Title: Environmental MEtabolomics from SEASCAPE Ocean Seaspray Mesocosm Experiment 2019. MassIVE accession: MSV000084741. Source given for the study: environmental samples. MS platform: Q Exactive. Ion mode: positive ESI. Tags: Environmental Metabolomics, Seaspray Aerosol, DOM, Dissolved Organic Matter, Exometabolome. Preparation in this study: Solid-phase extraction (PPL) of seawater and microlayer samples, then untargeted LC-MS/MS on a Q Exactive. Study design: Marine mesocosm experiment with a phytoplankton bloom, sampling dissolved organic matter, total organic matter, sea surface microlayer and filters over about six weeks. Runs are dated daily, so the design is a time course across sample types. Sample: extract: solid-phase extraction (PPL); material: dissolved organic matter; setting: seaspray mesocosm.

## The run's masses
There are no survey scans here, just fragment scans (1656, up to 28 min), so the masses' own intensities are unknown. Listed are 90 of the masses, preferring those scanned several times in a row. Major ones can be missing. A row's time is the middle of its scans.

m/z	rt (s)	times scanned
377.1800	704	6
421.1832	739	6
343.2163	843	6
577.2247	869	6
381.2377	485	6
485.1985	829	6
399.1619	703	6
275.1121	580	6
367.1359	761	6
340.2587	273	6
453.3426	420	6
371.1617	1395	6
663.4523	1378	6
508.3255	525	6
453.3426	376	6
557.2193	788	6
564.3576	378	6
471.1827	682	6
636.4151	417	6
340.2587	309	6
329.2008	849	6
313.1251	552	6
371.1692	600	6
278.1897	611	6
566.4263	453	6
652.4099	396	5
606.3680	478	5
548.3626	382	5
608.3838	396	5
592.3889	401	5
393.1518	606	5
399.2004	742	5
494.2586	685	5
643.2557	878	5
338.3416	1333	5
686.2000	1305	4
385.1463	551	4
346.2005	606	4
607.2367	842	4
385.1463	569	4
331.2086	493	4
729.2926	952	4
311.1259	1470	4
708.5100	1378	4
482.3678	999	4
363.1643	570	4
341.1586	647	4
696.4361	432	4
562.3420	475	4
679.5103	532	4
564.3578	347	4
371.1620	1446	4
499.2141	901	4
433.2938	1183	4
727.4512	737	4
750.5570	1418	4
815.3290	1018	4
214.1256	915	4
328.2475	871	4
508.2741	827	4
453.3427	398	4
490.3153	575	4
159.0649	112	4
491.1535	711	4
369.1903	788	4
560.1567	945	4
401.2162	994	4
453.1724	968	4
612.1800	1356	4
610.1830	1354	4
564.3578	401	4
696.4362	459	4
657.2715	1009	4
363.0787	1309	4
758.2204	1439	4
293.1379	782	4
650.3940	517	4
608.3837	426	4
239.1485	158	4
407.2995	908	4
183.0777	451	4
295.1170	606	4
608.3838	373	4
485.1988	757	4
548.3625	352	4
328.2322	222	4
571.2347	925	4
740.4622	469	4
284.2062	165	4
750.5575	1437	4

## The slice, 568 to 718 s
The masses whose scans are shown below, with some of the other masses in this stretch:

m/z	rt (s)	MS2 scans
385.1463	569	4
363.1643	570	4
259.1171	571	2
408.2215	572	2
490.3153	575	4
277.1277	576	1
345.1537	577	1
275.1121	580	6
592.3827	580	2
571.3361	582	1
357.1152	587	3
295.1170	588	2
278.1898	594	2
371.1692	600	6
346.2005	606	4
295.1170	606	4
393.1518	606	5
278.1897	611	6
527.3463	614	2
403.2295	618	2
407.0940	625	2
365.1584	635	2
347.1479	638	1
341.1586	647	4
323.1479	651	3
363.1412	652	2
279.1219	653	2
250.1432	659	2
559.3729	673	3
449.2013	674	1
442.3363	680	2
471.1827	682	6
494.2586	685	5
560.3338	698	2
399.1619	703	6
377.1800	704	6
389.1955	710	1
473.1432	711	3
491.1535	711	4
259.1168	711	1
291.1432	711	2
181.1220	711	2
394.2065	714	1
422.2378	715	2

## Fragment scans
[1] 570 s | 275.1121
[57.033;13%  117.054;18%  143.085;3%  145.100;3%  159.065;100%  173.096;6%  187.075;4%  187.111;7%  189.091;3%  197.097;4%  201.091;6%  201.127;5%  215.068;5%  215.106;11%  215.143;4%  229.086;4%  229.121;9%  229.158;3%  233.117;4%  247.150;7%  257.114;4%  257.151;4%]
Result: Best ion formula, uncertain: C12H19O7+.
Peak assignments: 57.033 C3H5O+; 117.054 C5H9O3+; 159.065 C7H11O4+
Candidates for C12H18O7 [M+H]+, with the chance of each: 2,3-diacetyloxypropyl 4-oxopentanoate, CC(=O)CCC(=O)OCC(COC(C)=O)OC(C)=O, p=9%; CC(=O)CCC(=O)OC(COC(C)=O)COC(C)=O (in silico), p=8%; other, p=83%

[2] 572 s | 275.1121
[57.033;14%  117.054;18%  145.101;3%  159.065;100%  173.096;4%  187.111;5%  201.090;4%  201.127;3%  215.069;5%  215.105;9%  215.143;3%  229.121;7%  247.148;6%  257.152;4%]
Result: Best ion formula, uncertain: C12H19O7+.
Peak assignments: 57.033 C3H5O+; 117.054 C5H9O3+; 159.065 C7H11O4+
Candidates for C12H18O7 [M+H]+, with the chance of each: 2,3-diacetyloxypropyl 4-oxopentanoate, CC(=O)CCC(=O)OCC(COC(C)=O)OC(C)=O, p=9%; CC(=O)CCC(=O)OC(COC(C)=O)COC(C)=O (in silico), p=8%; other, p=83%

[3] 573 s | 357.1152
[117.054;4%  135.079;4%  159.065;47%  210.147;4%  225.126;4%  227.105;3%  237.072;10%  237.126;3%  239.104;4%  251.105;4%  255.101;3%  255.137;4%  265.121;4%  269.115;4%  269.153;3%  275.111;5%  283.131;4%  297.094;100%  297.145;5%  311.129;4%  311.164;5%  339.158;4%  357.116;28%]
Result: Best ion formula, uncertain: C14H22NaO9+. This scan alone may not settle the call.
Peak assignments: 117.054 C5H9O3+; 159.065 C7H11O4+; 237.072 C10H14NaO5+; 275.111 C12H19O7+; 297.094 C12H18NaO7+; 357.116 C14H22NaO9+ precursor
Candidates for C14H22O9 [M+Na]+, with the chance of each: [2-acetyloxy-3-(2,3-diacetyloxypropoxy)propyl] acetate, CC(=O)OCC(COCC(COC(C)=O)OC(C)=O)OC(C)=O, p=7%; CC(=O)OCC(COC(C)=O)OC(COC(C)=O)COC(C)=O, p=3%; CC(=O)OCC(COC(C)=O)OCC(COC(C)=O)OC(C)=O, p=3%; other, p=87%

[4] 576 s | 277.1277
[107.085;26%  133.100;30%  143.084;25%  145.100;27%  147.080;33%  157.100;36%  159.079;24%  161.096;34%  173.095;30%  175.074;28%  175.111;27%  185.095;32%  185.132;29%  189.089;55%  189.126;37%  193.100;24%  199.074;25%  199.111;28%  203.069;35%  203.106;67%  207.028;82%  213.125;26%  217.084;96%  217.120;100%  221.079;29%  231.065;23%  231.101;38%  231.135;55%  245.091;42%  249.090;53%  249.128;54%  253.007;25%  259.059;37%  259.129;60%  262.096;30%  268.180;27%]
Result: Best ion formula, uncertain: C12H21O7+. This spectrum alone may not be enough to confirm it.

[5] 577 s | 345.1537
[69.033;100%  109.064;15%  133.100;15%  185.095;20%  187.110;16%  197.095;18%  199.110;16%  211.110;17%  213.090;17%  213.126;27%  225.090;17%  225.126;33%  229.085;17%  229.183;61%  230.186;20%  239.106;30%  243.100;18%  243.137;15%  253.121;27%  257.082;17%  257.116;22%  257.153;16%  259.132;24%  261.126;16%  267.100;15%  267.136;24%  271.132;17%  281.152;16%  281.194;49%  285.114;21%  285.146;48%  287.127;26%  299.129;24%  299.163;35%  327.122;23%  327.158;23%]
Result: Small ions: 133.100 C10H13+, 109.064 C7H9O+, 69.033 C4H5O+.

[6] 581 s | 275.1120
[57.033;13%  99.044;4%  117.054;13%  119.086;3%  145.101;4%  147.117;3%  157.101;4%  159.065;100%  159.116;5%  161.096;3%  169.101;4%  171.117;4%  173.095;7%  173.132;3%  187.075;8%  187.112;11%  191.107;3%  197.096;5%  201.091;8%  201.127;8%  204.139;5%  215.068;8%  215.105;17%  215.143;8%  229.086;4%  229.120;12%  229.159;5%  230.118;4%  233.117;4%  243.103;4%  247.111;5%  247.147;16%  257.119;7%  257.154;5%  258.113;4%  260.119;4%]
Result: Best ion formula, uncertain: C12H19O7+.
Peak assignments: 57.033 C3H5O+; 117.054 C5H9O3+; 145.101 C11H13+; 159.065 C7H11O4+
Candidates for C12H18O7 [M+H]+, with the chance of each: 2,3-diacetyloxypropyl 4-oxopentanoate, CC(=O)CCC(=O)OCC(COC(C)=O)OC(C)=O, p=9%; CC(=O)CCC(=O)OC(COC(C)=O)COC(C)=O (in silico), p=8%; other, p=83%

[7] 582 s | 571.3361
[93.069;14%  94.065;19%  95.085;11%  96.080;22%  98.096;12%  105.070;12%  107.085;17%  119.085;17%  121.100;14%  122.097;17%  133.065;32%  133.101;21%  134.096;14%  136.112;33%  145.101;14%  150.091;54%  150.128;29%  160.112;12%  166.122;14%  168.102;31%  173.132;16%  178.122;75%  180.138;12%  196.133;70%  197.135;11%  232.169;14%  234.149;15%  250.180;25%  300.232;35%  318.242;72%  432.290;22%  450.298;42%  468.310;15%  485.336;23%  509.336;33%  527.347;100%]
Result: C32H47N2O7+; most likely C32H46N2O7 as [M+H]+. No structure assigned.
Peak assignments: 93.069 C7H9+; 94.065 C6H8N+; 95.085 C7H11+; 96.080 C6H10N+; 98.096 C6H12N+; 105.070 C8H9+; 107.085 C8H11+; 119.085 C9H11+; 121.100 C9H13+; 122.097 C8H12N+; 133.065 C9H9O+; 133.101 C10H13+; 134.096 C9H12N+; 136.112 C9H14N+; 145.101 C11H13+; 150.091 C9H12NO+; 150.128 C10H16N+; 160.112 C11H14N+; 166.122 C10H16NO+; 168.102 C9H14NO2+; 173.132 C13H17+; 178.122 C11H16NO+; 180.138 C11H18NO+; 196.133 C11H18NO2+; 232.169 C15H22NO+; 234.149 C14H20NO2+; 250.180 C15H24NO2+; 300.232 C20H30NO+; 318.242 C20H32NO2+; 432.290 C29H38NO2+; 450.298 C29H40NO3+; 468.310 C29H42NO4+; 485.336 C29H45N2O4+; 509.336 C31H45N2O4+; 527.347 C31H47N2O5+

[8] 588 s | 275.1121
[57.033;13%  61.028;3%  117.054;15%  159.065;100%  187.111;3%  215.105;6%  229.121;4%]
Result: Best ion formula, uncertain: C12H19O7+.
Peak assignments: 57.033 C3H5O+; 117.054 C5H9O3+; 159.065 C7H11O4+
Candidates for C12H18O7 [M+H]+, with the chance of each: 2,3-diacetyloxypropyl 4-oxopentanoate, CC(=O)CCC(=O)OCC(COC(C)=O)OC(C)=O, p=9%; CC(=O)CCC(=O)OC(COC(C)=O)COC(C)=O (in silico), p=8%; other, p=83%

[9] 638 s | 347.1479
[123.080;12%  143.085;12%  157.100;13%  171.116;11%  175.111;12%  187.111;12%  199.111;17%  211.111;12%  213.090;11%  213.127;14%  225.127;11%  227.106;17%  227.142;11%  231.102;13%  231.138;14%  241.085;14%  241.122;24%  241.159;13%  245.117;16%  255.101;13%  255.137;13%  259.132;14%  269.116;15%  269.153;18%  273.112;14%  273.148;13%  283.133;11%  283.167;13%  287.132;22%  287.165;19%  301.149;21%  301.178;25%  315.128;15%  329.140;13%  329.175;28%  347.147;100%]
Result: Ion formula C19H23O6+; adduct and structure open. Another ion of the same compound would help confirm this.
Peak assignments: 123.080 C8H11O+; 143.085 C11H11+; 157.100 C12H13+; 171.116 C13H15+; 175.111 C12H15O+; 187.111 C13H15O+; 199.111 C14H15O+; 211.111 C15H15O+; 213.090 C14H13O2+; 213.127 C15H17O+; 225.127 C16H17O+; 227.106 C15H15O2+; 227.142 C16H19O+; 231.102 C14H15O3+; 231.138 C15H19O2+; 241.085 C15H13O3+; 241.122 C16H17O2+; 241.159 C17H21O+; 245.117 C15H17O3+; 255.101 C16H15O3+; 255.137 C17H19O2+; 259.132 C16H19O3+; 269.116 C17H17O3+; 269.153 C18H21O2+; 273.112 C16H17O4+; 273.148 C17H21O3+; 347.147 C19H23O6+ precursor

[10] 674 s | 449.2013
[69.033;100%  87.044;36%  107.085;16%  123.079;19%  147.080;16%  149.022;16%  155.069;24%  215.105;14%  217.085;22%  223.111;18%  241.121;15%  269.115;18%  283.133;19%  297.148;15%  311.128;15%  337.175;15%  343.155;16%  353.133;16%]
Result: [M+H]+ of C20H32O11; best candidate, uncertain: CC(O)CC(=O)OC(C)CC(=O)OC(C)CC(=O)OC(C)CC(=O)OC(C)CC(=O)O. This scan alone may not settle the call.
Peak assignments: 69.033 C4H5O+; 87.044 C4H7O2+; 107.085 C8H11+; 123.079 C8H11O+; 147.080 C10H11O+; 149.022 C8H5O3+; 155.069 C8H11O3+; 217.085 C13H13O3+; 223.111 C16H15O+; 241.121 C16H17O2+; 283.133 C18H19O3+; 297.148 C19H21O3+
Candidates for C20H32O11 [M+H]+, with the chance of each: CC(O)CC(=O)OC(C)CC(=O)OC(C)CC(=O)OC(C)CC(=O)OC(C)CC(=O)O, p=67%; other, p=33%

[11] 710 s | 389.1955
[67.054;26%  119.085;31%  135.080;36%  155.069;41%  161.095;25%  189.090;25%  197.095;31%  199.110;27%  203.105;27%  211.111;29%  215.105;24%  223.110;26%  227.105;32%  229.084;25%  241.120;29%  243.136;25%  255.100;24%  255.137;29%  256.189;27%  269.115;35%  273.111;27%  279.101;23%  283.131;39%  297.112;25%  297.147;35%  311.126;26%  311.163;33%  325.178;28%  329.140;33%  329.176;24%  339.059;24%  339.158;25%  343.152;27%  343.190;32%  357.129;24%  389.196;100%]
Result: Likely Quassin, COC1=CC(C)C2CC3OC(=O)CC4C(C)=C(OC)C(=O)C(C2(C)C1=O)C34C (C22H28O6, [M+H]+).
Peak assignments: 67.054 C5H7+; 119.085 C9H11+; 135.080 C9H11O+; 155.069 C8H11O3+; 161.095 C11H13O+; 189.090 C12H13O2+; 197.095 C14H13O+; 203.105 C13H15O2+; 211.111 C15H15O+; 215.105 C14H15O2+; 227.105 C15H15O2+; 255.100 C16H15O3+; 255.137 C17H19O2+; 273.111 C16H17O4+; 311.126 C19H19O4+; 311.163 C20H23O3+; 325.178 C21H25O3+; 339.158 C21H23O4+; 343.190 C21H27O4+; 389.196 C22H29O6+ precursor
Candidates for C22H28O6 [M+H]+, with the chance of each: Quassin, COC1=CC(C)C2CC3OC(=O)CC4C(C)=C(OC)C(=O)C(C2(C)C1=O)C34C, p=78%; COC1=CC(C)C2CC3OC(=O)C=C4C(C)C5OCOC5C(C43C)C2(C)C1=O, p=8%; other, p=14%

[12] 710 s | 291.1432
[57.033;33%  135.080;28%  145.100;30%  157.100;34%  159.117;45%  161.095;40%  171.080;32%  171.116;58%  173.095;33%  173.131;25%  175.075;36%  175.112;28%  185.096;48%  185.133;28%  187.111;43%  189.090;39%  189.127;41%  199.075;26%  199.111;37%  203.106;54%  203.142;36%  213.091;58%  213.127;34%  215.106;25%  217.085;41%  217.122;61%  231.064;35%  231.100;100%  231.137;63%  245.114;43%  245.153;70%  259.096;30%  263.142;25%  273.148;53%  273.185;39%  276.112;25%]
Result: Small ions: 57.033 C3H5O+.

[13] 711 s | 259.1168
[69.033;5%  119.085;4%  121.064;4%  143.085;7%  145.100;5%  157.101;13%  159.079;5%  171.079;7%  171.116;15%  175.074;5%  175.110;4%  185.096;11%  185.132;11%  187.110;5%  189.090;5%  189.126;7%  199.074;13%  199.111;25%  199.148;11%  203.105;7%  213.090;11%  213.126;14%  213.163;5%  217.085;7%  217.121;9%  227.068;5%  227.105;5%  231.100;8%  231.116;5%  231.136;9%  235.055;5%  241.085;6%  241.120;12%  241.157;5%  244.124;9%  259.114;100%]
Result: Small ions: 157.101 C12H13+, 69.033 C4H5O+.

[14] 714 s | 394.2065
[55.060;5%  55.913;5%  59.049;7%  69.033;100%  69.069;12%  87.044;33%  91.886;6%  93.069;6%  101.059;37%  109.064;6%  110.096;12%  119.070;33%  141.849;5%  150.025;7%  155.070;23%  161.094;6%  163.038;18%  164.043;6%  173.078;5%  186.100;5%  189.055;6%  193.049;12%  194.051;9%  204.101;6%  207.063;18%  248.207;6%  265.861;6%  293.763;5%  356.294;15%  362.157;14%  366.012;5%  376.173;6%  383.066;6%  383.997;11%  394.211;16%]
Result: Best ion formula, uncertain: C17H32NO9+. Another ion of the same compound would help confirm this.
Peak assignments: 59.049 C3H7O+; 69.033 C4H5O+; 69.069 C5H9+; 87.044 C4H7O2+; 93.069 C7H9+; 101.059 C5H9O2+; 109.064 C7H9O+; 119.070 C5H11O3+; 155.070 C8H11O3+; 163.038 C9H7O3+; 189.055 C11H9O3+; 193.049 C10H9O4+; 204.101 C12H14NO2+; 362.157 C16H26O9+•

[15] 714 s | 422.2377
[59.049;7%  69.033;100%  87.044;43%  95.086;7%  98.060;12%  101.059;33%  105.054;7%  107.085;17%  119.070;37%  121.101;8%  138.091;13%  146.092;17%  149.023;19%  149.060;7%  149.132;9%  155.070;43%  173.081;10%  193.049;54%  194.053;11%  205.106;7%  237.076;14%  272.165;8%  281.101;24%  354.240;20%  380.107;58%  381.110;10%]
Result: Small ions: 155.070 C8H11O3+, 149.132 C11H17+, 146.092 C5H12N3O2+, 138.091 C8H12NO+, 121.101 C9H13+, 119.070 C5H11O3+, 107.085 C8H11+, 105.054 C4H9O3+, 101.059 C5H9O2+, 98.060 C5H8NO+, 95.086 C7H11+, 87.044 C4H7O2+, 69.033 C4H5O+, 59.049 C3H7O+.

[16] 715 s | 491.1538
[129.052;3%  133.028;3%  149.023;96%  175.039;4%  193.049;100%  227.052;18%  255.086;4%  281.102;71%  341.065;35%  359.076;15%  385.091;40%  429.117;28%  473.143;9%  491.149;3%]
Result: [M+H]+ of C24H26O11; a weak lead is O=C(OCCO)c1ccc(C(=O)OCCOC(=O)c2ccc(C(=O)OCCOCCO)cc2)cc1 or something close to it.
Peak assignments: 149.023 C8H5O3+; 175.039 C10H7O3+; 193.049 C10H9O4+; 255.086 C12H15O6+; 281.102 C14H17O6+; 341.065 C18H13O7+; 359.076 C18H15O8+; 385.091 C20H17O8+; 429.117 C22H21O9+; 473.143 C24H25O10+; 491.149 C24H27O11+ precursor
Candidates for C24H26O11 [M+H]+, with the chance of each: O=C(OCCO)c1ccc(C(=O)OCCOC(=O)c2ccc(C(=O)OCCOCCO)cc2)cc1, p=24%; other, p=76%

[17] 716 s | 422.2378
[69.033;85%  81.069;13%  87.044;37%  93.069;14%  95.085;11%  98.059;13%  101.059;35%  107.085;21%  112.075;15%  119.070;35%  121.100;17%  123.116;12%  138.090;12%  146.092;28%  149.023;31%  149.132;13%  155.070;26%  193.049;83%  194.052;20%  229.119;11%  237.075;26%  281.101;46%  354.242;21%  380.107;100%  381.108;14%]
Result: Small ions: 155.070 C8H11O3+, 146.092 C5H12N3O2+, 119.070 C5H11O3+, 107.085 C8H11+, 101.059 C5H9O2+, 93.069 C7H9+, 87.044 C4H7O2+, 69.033 C4H5O+.

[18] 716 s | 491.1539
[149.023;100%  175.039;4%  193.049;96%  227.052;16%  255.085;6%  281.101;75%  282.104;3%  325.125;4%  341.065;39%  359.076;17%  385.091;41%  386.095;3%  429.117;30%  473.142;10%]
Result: [M+H]+ of C24H26O11; a weak lead is O=C(OCCO)c1ccc(C(=O)OCCOC(=O)c2ccc(C(=O)OCCOCCO)cc2)cc1 or something close to it.
Peak assignments: 149.023 C8H5O3+; 175.039 C10H7O3+; 193.049 C10H9O4+; 255.085 C12H15O6+; 281.101 C14H17O6+; 341.065 C18H13O7+; 359.076 C18H15O8+; 385.091 C20H17O8+; 429.117 C22H21O9+; 473.142 C24H25O10+
Candidates for C24H26O11 [M+H]+, with the chance of each: O=C(OCCO)c1ccc(C(=O)OCCOC(=O)c2ccc(C(=O)OCCOCCO)cc2)cc1, p=24%; other, p=76%

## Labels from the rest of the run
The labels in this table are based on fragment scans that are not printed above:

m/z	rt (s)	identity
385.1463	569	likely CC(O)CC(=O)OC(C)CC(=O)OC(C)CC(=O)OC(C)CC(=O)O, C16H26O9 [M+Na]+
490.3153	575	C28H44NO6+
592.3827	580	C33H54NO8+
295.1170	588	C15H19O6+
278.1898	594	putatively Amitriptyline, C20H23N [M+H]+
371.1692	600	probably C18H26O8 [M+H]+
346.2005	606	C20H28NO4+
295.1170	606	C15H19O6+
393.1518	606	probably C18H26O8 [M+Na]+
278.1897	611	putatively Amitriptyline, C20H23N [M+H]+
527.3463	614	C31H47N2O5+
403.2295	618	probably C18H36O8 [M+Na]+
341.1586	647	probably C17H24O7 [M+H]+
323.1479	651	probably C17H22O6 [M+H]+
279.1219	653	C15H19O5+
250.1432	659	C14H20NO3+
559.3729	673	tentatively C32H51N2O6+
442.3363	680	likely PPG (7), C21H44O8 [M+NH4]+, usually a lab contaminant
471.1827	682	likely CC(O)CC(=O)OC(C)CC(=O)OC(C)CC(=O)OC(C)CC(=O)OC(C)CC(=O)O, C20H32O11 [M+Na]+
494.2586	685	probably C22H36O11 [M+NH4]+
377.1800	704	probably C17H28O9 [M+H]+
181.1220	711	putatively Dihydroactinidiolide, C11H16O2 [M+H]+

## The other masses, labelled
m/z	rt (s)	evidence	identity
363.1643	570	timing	probably [M+H]+ of the molecule that gives 385.1463 (C16H26O9)
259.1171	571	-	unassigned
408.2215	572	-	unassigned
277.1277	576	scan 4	tentatively C12H21O7+
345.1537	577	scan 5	unassigned
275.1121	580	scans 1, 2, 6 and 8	tentatively C12H19O7+
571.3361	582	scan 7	probably C32H46N2O7 [M+H]+
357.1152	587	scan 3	tentatively C14H22NaO9+
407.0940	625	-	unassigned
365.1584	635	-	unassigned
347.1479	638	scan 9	probably C19H23O6+
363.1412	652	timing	probably [M+Na]+ of the molecule that gives 341.1586 (C17H24O7)
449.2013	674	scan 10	tentatively CC(O)CC(=O)OC(C)CC(=O)OC(C)CC(=O)OC(C)CC(=O)OC(C)CC(=O)O, C20H32O11 [M+H]+
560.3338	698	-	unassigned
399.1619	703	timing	probably [M+Na]+ of the molecule that gives 377.1800 (C17H28O9)
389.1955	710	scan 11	likely Quassin, C22H28O6 [M+H]+
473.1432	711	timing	probably [M+H-H2O]+ of the molecule that gives 491.1535 (C24H26O11), usually a lab contaminant
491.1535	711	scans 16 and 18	tentatively O=C(OCCO)c1ccc(C(=O)OCCOC(=O)c2ccc(C(=O)OCCOCCO)cc2)cc1 or an isomer, C24H26O11 [M+H]+, usually a lab contaminant
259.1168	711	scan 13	unassigned
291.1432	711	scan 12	unassigned
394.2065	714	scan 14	tentatively C17H32NO9+
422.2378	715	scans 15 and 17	unassigned

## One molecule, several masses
- At 569 s, 2 masses probably come from one molecule, likely CC(O)CC(=O)OC(C)CC(=O)OC(C)CC(=O)OC(C)CC(=O)O (C16H26O9): 385.1463 [M+Na]+ and 363.1643 [M+H]+.
- At 647 s, 2 masses probably come from one molecule, C17H24O7: 341.1586 [M+H]+ and 363.1412 [M+Na]+.
- At 704 s, 2 masses probably come from one molecule, C17H28O9: 377.1800 [M+H]+ and 399.1619 [M+Na]+.
- At 711 s, 2 masses probably come from one molecule, tentatively O=C(OCCO)c1ccc(C(=O)OCCOC(=O)c2ccc(C(=O)OCCOCCO)cc2)cc1 or an isomer (C24H26O11), usually a lab contaminant: 491.1535 [M+H]+ and 473.1432 [M+H-H2O]+.